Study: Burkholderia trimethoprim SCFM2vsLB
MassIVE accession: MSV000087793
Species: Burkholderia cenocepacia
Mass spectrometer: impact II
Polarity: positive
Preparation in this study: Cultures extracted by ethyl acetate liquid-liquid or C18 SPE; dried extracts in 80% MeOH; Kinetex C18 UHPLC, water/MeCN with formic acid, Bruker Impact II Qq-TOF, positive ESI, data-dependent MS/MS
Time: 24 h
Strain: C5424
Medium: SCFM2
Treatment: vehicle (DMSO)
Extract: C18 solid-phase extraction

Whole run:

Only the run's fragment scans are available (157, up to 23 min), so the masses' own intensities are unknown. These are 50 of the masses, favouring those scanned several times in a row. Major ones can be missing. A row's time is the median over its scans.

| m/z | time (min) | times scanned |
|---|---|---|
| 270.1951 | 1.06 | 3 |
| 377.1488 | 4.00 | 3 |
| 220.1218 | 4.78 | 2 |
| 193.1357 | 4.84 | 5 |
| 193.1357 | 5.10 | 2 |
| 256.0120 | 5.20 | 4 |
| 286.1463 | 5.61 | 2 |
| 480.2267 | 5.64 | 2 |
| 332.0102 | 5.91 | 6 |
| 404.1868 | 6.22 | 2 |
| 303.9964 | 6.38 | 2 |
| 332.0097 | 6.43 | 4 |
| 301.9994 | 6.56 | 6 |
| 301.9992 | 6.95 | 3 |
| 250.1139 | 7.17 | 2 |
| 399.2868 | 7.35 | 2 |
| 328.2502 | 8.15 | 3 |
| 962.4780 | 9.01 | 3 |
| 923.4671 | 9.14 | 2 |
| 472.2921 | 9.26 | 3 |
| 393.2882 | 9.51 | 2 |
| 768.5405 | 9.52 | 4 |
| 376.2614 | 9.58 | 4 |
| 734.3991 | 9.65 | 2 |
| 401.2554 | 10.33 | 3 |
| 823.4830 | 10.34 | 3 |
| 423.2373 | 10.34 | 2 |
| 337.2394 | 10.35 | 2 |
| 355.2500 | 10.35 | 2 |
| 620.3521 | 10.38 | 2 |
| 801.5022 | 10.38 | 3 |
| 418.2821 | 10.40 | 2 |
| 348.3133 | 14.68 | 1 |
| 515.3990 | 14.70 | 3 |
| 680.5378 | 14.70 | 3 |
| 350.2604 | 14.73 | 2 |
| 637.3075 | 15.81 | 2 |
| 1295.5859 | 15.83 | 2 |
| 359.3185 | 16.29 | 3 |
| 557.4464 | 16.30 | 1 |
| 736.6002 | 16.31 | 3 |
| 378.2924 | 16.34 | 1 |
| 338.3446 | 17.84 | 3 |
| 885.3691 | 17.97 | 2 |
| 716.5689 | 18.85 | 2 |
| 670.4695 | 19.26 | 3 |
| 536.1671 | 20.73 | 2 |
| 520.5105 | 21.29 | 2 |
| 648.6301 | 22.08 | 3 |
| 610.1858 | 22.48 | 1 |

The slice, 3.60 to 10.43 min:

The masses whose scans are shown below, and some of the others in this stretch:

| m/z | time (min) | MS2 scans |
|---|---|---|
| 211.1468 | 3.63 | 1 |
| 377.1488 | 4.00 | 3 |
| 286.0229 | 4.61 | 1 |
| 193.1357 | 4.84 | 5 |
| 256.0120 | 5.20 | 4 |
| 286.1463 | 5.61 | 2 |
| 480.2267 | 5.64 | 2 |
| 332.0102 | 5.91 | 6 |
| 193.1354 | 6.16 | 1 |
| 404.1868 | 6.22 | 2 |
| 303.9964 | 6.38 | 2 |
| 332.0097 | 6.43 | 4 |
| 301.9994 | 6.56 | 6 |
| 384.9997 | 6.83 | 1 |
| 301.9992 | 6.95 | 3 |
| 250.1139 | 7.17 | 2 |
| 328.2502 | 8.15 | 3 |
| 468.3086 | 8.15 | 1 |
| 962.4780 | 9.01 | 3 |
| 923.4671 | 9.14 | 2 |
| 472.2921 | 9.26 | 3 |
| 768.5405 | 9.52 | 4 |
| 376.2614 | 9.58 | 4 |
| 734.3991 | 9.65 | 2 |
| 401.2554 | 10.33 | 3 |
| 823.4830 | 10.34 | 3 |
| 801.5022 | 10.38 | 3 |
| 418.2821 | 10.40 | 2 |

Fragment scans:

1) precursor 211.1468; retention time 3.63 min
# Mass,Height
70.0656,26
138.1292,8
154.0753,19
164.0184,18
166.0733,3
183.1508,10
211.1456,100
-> Neutral losses: CO to 183.1508. By mass alone: 138.1292 C9H16N+, 70.0656 C4H8N+. No confident formula. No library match.

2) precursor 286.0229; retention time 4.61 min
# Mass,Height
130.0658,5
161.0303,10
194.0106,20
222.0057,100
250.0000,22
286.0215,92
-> Ion formula probably C11H12NO4S2+. This scan alone may not settle the call. Estimated probability 0.71.
Structure candidates for C11H11NO4S2 [M+H]+, most likely first: O=C(O)CC(C(=O)O)c1ccc2c(c1)NC(S)S2, p=0.07; 2-(2-sulfanyl-3H-1,3-benzothiazol-2-yl)butanedioic acid, O=C(O)CC(C(=O)O)C1(S)Nc2ccccc2S1, p=0.03; none of these, p=0.90
Peak assignments: 130.0658 C9H8N+ (C2H4O4S2 lost); 194.0106 C9H8NS2+ (C2H4O4 lost); 222.0057 C10H8NOS2+ (CH2O2 + H2O lost); 250.0000 C11H8NO2S2+ (2 H2O lost); 286.0215 precursor

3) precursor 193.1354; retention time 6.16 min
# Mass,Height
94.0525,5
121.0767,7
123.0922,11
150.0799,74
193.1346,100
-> Likely formula C11H16N2O ([M+H]+, ion C11H17N2O+). Estimated probability 0.74.
Structure candidates for C11H16N2O [M+H]+, most likely first: Le-pyrrolopyrazine B, CC(C)Cc1ncc2n(c1=O)CCC2, p=0.22; Le-pyrrolopyrazine C, CCC(C)c1ncc2n(c1=O)CCC2, p=0.08; none of these, p=0.70
Peak assignments: 121.0767 C7H9N2+ (C4H8O lost); 123.0922 C7H11N2+ (C4H6O lost); 193.1346 precursor

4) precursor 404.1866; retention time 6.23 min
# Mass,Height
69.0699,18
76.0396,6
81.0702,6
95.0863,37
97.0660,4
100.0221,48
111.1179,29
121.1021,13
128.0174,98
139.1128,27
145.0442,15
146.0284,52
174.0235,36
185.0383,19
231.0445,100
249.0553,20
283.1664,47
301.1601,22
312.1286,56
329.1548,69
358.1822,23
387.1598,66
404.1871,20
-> Neutral losses: NH3 to 387.1598, CH2O2 to 358.1822, C2H5NO2 to 329.1548. By mass alone: 121.1021 C9H13+, 111.1179 C8H15+, 95.0863 C7H11+, 76.0396 C2H6NO2+, 69.0699 C5H9+. Tentative formulas, best first: C17H30N3O6S+, score 0.25; C22H30NO4S+, score 0.13; C20H31NNaO4S+, score 0.09. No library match.

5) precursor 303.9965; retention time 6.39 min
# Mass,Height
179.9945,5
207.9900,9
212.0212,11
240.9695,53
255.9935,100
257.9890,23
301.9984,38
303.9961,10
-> Neutral losses: CH2O2 to 257.9890, CH4S to 255.9935. No confident formula. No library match.

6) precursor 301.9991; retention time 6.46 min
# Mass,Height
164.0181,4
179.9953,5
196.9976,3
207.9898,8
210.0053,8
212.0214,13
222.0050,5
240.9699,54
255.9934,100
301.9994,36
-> Reads as metal adduct ion. Estimated probability 0.57.

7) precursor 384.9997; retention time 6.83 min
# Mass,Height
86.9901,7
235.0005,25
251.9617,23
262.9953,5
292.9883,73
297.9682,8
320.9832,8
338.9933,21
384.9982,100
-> Neutral losses: CH2O2 to 338.9933, CH2O2 + H2O to 320.9832. Tentative formulas, best first: C10H13N2O10S2+, score 0.30. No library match.

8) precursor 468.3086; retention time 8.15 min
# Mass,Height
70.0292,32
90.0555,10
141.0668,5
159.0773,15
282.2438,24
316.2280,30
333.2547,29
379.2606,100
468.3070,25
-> By mass alone: 90.0555 C3H8NO2+, 70.0292 C3H4NO+. No confident formula. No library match.

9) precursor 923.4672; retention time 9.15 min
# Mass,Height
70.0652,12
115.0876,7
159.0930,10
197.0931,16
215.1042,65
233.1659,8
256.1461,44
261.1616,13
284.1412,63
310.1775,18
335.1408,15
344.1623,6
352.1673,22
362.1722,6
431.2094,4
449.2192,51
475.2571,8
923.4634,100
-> By mass alone: 115.0876 C5H11N2O+, 70.0652 C4H8N+. No confident formula. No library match.

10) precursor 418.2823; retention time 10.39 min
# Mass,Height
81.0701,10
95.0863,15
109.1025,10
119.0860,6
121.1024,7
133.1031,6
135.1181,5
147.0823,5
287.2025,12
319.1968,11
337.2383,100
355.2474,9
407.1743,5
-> Ion formula probably C21H40NO7+. Estimated probability 0.67.
Peak assignments: 81.0701 C6H9+; 95.0863 C7H11+; 109.1025 C8H13+; 119.0860 C9H11+; 121.1024 C9H13+; 135.1181 C10H15+; 287.2025 C19H27O2+; 337.2383 C20H33O4+; 355.2474 C20H35O5+ (CH5NO2 lost)

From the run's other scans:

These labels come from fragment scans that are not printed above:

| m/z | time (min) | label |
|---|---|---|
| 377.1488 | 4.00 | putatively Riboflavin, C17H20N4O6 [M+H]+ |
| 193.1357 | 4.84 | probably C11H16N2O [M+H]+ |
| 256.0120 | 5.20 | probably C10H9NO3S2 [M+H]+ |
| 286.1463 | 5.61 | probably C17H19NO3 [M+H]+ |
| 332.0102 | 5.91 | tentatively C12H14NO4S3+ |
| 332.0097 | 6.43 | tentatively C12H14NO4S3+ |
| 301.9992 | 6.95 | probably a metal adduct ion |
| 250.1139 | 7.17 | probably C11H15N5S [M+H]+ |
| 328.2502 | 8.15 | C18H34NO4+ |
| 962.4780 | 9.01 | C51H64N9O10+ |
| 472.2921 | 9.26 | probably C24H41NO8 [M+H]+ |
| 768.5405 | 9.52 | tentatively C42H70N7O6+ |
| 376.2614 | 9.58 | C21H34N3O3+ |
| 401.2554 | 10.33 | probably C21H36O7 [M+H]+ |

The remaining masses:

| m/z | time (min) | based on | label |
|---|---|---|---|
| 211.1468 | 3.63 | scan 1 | unlabelled |
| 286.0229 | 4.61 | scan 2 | tentatively C11H12NO4S2+ |
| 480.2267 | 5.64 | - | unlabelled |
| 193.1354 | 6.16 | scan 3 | probably C11H16N2O [M+H]+ |
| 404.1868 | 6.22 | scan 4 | unlabelled |
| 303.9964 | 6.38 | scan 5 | unlabelled |
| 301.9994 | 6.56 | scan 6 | probably a metal adduct ion |
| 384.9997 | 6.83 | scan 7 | unlabelled |
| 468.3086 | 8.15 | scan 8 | unlabelled |
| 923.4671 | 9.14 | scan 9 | unlabelled |
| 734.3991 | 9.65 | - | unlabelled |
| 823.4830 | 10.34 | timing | probably [2M+Na]+ of the molecule that gives 401.2554 (C21H36O7) |
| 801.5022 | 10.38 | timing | probably [2M+H]+ of the molecule that gives 401.2554 (C21H36O7) |
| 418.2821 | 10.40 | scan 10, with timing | probably [M+NH4]+ of the molecule that gives 401.2554 (C21H36O7) |

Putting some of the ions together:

- At 10.33 min, 4 masses probably come from one molecule, C21H36O7: 401.2554 [M+H]+, 418.2821 [M+NH4]+, 801.5022 [2M+H]+ and 823.4830 [2M+Na]+.